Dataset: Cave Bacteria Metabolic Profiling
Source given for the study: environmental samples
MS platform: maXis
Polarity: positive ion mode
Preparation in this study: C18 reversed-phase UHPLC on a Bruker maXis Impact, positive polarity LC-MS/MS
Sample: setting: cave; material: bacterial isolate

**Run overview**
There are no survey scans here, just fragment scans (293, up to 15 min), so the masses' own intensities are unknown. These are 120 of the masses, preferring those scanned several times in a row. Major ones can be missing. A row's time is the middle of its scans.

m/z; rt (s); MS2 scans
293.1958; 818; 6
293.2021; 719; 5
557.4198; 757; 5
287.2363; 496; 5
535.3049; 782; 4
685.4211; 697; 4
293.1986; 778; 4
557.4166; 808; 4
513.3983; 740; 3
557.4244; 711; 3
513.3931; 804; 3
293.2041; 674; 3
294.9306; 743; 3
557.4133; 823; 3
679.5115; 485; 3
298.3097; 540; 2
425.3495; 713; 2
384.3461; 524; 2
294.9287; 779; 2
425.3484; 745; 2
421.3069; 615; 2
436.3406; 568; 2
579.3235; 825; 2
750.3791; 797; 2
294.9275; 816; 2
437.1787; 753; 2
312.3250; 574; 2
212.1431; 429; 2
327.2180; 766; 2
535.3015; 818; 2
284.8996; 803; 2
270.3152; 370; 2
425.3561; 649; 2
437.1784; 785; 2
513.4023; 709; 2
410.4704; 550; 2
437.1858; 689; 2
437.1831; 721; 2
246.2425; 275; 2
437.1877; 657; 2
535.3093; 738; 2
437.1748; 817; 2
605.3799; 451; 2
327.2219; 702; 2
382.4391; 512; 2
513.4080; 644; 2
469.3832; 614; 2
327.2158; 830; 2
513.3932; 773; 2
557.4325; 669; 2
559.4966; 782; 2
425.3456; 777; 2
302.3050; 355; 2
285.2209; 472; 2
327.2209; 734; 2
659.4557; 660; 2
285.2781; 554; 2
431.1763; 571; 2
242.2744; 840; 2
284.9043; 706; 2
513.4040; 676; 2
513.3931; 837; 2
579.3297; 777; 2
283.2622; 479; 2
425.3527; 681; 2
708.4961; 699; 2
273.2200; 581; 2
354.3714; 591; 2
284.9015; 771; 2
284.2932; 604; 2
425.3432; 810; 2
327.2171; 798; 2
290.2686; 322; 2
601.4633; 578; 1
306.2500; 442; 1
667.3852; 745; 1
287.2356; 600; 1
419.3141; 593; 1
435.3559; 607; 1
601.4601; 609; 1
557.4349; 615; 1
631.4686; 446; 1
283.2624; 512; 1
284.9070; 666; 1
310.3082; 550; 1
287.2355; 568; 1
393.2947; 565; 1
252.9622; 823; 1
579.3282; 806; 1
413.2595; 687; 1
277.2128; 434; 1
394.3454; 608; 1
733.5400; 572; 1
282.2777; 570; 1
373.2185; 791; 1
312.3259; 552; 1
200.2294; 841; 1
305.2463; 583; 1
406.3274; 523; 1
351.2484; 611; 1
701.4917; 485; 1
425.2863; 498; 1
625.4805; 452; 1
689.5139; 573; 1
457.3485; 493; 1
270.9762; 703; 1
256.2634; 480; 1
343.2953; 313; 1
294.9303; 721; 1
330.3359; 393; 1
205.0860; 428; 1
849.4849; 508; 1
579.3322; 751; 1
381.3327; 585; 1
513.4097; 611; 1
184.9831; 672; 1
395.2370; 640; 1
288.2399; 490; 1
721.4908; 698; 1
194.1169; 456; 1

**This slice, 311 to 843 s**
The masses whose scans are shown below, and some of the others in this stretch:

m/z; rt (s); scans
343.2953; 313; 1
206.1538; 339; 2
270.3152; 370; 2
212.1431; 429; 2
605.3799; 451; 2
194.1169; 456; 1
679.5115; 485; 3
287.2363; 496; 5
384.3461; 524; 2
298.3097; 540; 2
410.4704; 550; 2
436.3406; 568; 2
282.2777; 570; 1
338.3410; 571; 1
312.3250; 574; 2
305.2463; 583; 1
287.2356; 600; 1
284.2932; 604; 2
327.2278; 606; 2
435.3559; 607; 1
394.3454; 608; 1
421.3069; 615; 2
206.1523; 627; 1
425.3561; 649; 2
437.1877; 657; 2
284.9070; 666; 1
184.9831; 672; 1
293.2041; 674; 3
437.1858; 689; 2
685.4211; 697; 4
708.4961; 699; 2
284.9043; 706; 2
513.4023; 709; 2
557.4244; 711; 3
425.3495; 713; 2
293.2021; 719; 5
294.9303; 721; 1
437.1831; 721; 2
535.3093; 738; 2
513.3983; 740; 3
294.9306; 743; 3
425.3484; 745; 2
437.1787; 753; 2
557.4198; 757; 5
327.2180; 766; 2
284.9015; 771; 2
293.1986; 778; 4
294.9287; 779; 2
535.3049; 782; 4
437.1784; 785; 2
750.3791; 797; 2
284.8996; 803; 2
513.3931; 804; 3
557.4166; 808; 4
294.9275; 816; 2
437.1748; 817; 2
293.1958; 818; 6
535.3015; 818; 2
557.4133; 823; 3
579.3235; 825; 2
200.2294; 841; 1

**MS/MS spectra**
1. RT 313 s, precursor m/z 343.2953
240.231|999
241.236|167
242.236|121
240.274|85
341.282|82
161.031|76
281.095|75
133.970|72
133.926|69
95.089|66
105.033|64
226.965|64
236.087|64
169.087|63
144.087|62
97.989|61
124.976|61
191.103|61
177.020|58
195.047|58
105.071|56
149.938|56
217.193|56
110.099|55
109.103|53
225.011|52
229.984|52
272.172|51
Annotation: Ion formula C19H39N2O3+; adduct and structure open. Class: Carboxylic acids and derivatives.
Peaks:
  105.033 C7H5O+
  105.071 C8H9+
  109.103 C8H13+
  169.087 C9H13O3+
  240.231 C15H30NO+ loss of C4H9NO2

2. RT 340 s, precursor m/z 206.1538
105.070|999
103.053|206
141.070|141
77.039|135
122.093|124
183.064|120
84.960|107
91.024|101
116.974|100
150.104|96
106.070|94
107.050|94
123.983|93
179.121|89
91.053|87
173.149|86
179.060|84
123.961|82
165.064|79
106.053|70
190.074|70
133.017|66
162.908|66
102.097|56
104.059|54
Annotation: Ion formula C13H20NO+; adduct and structure open. Class: Benzene and substituted derivatives.
Peaks:
  77.039 C6H5+ loss of C7H15NO
  91.053 C7H7+ loss of C6H13NO
  103.053 C8H7+ loss of C5H13NO
  105.070 C8H9+ loss of C5H11NO
  107.050 C7H7O+ loss of C6H13N

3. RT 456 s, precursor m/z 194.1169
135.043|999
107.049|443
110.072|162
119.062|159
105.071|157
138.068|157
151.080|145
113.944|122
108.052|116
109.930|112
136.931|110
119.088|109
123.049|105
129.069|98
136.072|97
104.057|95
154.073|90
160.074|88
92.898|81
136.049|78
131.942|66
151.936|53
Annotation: Ion formula C11H16NO2+; adduct and structure open.
Peaks:
  105.071 C8H9+ loss of C3H7NO2
  107.049 C7H7O+ loss of C4H9NO
  129.069 C10H9+
  135.043 C8H7O2+ loss of C3H9N

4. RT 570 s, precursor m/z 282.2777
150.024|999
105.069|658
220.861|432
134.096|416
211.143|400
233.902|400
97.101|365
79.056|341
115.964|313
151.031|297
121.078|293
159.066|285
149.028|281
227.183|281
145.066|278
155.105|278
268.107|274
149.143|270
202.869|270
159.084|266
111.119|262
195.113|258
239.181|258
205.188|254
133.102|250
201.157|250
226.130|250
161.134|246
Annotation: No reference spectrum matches. No formula scored well. Fragments with one fitting formula: 97.101 C7H13+, 79.056 C6H7+.

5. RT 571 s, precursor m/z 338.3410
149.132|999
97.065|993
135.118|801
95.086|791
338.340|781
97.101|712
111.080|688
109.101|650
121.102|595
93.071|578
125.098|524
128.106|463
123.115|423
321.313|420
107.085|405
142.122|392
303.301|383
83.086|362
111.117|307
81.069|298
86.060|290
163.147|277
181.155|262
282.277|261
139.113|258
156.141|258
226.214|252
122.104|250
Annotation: C22H44NO+; most likely C22H43NO as [M+H]+. No structure assigned. Class: Fatty Acyls.
Peaks:
  81.069 C6H9+
  83.086 C6H11+
  86.060 C4H8NO+
  93.071 C7H9+
  95.086 C7H11+
  97.065 C6H9O+
  97.101 C7H13+
  107.085 C8H11+
  109.101 C8H13+
  111.080 C7H11O+
  111.117 C8H15+
  121.102 C9H13+
  123.115 C9H15+
  125.098 C8H13O+
  128.106 C7H14NO+
  135.118 C10H15+
  139.113 C9H15O+ loss of C13H29N
  142.122 C8H16NO+ loss of C14H28
  149.132 C11H17+
  163.147 C12H19+
  226.214 C14H28NO+ loss of C8H16
  282.277 C18H36NO+ loss of C4H8
  321.313 C22H41O+ loss of NH3
  338.340 C22H44NO+ (precursor)

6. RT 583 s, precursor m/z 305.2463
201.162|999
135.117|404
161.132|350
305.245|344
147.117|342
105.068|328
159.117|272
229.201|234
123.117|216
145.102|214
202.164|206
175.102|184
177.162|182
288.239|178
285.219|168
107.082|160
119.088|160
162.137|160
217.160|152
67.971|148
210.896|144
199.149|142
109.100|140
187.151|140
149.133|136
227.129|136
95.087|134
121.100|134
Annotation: Ion formula C20H33O2+; adduct and structure open.
Peaks:
  95.087 C7H11+
  105.068 C8H9+
  109.100 C8H13+ loss of C12H20O2
  121.100 C9H13+ loss of C11H20O2
  123.117 C9H15+ loss of C11H18O2
  135.117 C10H15+ loss of C10H18O2
  145.102 C11H13+ loss of C9H20O2
  147.117 C11H15+ loss of C9H18O2
  149.133 C11H17+ loss of C9H16O2
  159.117 C12H15+ loss of C8H18O2
  161.132 C12H17+ loss of C8H16O2
  201.162 C15H21+ loss of C5H12O2
  217.160 C15H21O+ loss of C5H12O
  305.245 C20H33O2+ (precursor)

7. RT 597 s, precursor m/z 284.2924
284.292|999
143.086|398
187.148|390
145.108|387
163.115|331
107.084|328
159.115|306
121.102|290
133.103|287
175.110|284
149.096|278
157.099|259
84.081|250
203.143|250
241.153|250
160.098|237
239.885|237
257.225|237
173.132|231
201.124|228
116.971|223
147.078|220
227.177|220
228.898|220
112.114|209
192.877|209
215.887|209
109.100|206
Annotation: Best ion formula, uncertain: C18H38NO+. Possibly formed in the source. Much of the strong signal is not assigned to this ion.

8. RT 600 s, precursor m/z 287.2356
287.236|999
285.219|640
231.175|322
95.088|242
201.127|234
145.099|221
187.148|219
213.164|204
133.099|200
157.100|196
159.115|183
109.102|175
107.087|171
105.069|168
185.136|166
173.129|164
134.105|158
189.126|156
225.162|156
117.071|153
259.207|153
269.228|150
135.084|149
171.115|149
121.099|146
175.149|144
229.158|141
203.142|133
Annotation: Ion formula C20H31O+; adduct and structure open.
Peaks:
  105.069 C8H9+ loss of C12H22O
  107.087 C8H11+ loss of C12H20O
  109.102 C8H13+ loss of C12H18O
  117.071 C9H9+ loss of C11H22O
  157.100 C12H13+ loss of C8H18O
  171.115 C13H15+ loss of C7H16O
  175.149 C13H19+ loss of C7H12O
  187.148 C14H19+ loss of C6H12O
  189.126 C13H17O+ loss of C7H14
  201.127 C14H17O+ loss of C6H14
  203.142 C14H19O+ loss of C6H12
  213.164 C16H21+ loss of C4H10O
  225.162 C17H21+
  229.158 C16H21O+ loss of C4H10
  231.175 C16H23O+ loss of C4H8
  259.207 C18H27O+ loss of C2H4
  269.228 C20H29+ loss of H2O
  287.236 C20H31O+ (precursor)

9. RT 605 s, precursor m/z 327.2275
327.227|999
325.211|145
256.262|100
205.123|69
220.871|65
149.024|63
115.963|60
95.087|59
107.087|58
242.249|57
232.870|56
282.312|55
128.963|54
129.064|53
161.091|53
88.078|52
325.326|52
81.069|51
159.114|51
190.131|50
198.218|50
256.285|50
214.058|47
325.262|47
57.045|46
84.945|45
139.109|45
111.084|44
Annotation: Best ion formula, uncertain: C20H32NaO2+. This ion alone may not settle the call.

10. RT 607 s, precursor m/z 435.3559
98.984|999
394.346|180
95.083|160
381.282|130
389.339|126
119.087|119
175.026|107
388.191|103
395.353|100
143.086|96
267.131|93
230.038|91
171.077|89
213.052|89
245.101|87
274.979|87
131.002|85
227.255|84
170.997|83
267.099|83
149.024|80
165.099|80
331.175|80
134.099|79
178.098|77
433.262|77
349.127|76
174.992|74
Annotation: [M+H]+ of C24H51O4P; best candidate, uncertain: Tris(2-ethylhexyl)phosphate, CCCCC(CC)COP(=O)(OCC(CC)CCCC)OCC(CC)CCCC.
Possible structures for C24H51O4P [M+H]+ (probability):
  Tris(2-ethylhexyl)phosphate, CCCCC(CC)COP(=O)(OCC(CC)CCCC)OCC(CC)CCCC, p=0.62
  something else, p=0.38
Peaks:
  98.984 H4O4P+
  119.087 C9H11+
  171.077 C5H16O4P+

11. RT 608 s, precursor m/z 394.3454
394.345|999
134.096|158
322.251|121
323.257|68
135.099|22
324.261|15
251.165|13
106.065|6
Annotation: [M+H]+ of C28H43N, probably DODPA, CC(C)(C)CC(C)(C)c1ccc(Nc2ccc(C(C)(C)CC(C)(C)C)cc2)cc1. Class: Benzene and substituted derivatives.
Possible structures for C28H43N [M+H]+ (probability):
  DODPA, CC(C)(C)CC(C)(C)c1ccc(Nc2ccc(C(C)(C)CC(C)(C)C)cc2)cc1, p=0.71
  CCCCCC(C)(C)c1ccc(Nc2ccc(C(C)(C)CCCCC)cc2)cc1, p=0.12
  CCC(C)(C)C(C)(C)c1ccc(Nc2ccc(C(C)(C)C(C)(C)CC)cc2)cc1, p=0.04
  something else, p=0.13
Peaks:
  134.096 C9H12N+
  322.251 C23H32N+ from *C(C)(C)c1ccc(Nc2ccc(C(C)(C)CC(C)(C)C)cc2)cc1
  394.345 C28H44N+ (precursor)

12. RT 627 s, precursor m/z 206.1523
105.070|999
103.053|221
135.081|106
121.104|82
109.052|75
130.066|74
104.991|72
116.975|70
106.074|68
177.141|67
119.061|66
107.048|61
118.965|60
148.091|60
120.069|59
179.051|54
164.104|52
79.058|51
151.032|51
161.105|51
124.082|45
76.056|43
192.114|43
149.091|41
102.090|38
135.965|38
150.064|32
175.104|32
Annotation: Best ion formula, uncertain: C13H20NO+.
Peaks:
  103.053 C8H7+ loss of C5H13NO
  105.070 C8H9+ loss of C5H11NO
  107.048 C7H7O+ loss of C6H13N
  135.081 C9H11O+ loss of C4H9N

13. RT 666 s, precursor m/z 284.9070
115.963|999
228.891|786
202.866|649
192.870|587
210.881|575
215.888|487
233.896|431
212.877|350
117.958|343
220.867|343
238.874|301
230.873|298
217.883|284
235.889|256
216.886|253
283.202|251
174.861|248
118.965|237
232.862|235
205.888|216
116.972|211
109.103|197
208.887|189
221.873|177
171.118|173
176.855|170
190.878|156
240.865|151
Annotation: Likely inorganic or metal-containing ion.

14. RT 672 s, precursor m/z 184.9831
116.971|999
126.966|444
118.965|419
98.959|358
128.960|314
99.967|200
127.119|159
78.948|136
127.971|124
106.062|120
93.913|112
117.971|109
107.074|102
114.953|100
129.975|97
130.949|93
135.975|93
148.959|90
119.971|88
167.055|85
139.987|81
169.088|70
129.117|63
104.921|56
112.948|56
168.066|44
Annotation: Likely inorganic or metal-containing ion.

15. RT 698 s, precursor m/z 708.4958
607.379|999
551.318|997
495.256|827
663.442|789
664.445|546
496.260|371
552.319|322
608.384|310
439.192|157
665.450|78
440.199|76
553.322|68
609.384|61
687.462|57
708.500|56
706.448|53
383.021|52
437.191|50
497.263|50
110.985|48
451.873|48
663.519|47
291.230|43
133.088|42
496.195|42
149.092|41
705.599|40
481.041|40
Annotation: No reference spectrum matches. Formula candidates: C40H71NO7P+ 0.14. Losses from the precursor: C2H7N to 663.442.

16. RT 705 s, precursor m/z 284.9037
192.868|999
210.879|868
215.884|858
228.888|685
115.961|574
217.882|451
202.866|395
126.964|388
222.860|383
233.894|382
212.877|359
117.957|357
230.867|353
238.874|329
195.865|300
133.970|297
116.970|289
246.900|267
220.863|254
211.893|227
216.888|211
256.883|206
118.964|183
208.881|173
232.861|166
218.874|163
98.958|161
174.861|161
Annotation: Likely inorganic or metal-containing ion.

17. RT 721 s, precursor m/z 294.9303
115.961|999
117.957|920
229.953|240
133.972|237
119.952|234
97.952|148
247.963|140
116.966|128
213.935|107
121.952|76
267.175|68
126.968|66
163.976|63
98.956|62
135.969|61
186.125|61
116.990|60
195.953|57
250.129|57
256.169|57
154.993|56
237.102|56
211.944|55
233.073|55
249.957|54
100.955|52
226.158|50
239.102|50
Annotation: Likely inorganic or metal-containing ion.

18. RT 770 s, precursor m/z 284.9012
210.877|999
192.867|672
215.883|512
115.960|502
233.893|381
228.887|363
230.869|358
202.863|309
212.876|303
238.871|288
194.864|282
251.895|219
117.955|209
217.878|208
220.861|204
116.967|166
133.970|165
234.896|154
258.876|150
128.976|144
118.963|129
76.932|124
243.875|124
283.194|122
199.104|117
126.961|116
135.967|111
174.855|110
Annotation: Likely inorganic or metal-containing ion.

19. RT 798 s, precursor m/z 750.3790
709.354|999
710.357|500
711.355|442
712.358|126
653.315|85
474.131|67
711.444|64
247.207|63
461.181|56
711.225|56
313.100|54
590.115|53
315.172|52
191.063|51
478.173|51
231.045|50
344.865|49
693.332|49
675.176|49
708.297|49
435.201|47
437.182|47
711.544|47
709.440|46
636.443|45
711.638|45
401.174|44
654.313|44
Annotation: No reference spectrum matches. Formula candidates: C49H52NO6+ 0.13.

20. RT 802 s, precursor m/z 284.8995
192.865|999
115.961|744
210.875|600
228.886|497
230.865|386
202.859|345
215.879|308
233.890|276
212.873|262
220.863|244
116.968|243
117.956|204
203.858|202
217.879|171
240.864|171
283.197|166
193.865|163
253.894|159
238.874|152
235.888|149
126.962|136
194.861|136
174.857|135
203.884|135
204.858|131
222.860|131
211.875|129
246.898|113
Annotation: Likely inorganic or metal-containing ion.

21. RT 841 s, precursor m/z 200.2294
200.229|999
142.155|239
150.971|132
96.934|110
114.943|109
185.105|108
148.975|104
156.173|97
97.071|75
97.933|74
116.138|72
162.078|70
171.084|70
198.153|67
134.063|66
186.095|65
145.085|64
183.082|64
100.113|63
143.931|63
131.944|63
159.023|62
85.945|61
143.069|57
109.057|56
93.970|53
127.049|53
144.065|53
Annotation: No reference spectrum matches. No formula scored well.

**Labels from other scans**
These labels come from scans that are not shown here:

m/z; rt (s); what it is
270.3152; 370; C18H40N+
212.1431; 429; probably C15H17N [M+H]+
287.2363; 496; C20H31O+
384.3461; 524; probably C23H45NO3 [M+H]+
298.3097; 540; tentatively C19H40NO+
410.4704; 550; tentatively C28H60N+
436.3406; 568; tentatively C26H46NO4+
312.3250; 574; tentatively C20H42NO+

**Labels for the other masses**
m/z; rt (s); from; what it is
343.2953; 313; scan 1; C19H39N2O3+
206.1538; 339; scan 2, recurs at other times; C13H20NO+ (perhaps background, or a peak's tail)
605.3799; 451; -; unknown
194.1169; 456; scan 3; C11H16NO2+
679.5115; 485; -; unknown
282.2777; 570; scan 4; unknown
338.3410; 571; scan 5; probably C22H43NO [M+H]+
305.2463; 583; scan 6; C20H33O2+
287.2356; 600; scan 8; C20H31O+
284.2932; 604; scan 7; tentatively C18H38NO+ (the spectrum may be mixed)
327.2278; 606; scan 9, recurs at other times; tentatively C20H32NaO2+ (perhaps background, or a peak's tail)
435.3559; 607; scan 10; tentatively Tris(2-ethylhexyl)phosphate, C24H51O4P [M+H]+, usually a lab contaminant
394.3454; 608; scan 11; likely DODPA, C28H43N [M+H]+, usually a lab contaminant
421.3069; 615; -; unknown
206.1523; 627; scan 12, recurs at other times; tentatively C13H20NO+ (perhaps background, or a peak's tail)
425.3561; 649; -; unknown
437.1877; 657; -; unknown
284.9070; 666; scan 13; probably an inorganic or metal-containing ion
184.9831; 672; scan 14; probably an inorganic or metal-containing ion
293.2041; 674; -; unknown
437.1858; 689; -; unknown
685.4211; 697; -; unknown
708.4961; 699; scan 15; unknown
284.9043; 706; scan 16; probably an inorganic or metal-containing ion
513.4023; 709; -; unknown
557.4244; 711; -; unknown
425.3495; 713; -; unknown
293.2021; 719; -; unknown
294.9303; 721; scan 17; probably an inorganic or metal-containing ion
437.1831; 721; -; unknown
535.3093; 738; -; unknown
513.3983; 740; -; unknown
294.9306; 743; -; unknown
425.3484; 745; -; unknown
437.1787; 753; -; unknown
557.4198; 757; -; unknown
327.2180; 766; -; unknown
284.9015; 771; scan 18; probably an inorganic or metal-containing ion
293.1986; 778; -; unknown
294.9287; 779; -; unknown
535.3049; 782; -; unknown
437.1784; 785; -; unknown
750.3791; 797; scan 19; unknown
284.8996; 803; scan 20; probably an inorganic or metal-containing ion
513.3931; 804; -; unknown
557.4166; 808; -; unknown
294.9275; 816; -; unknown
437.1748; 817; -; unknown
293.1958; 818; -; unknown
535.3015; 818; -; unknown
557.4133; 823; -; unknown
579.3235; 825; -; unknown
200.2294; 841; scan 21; unknown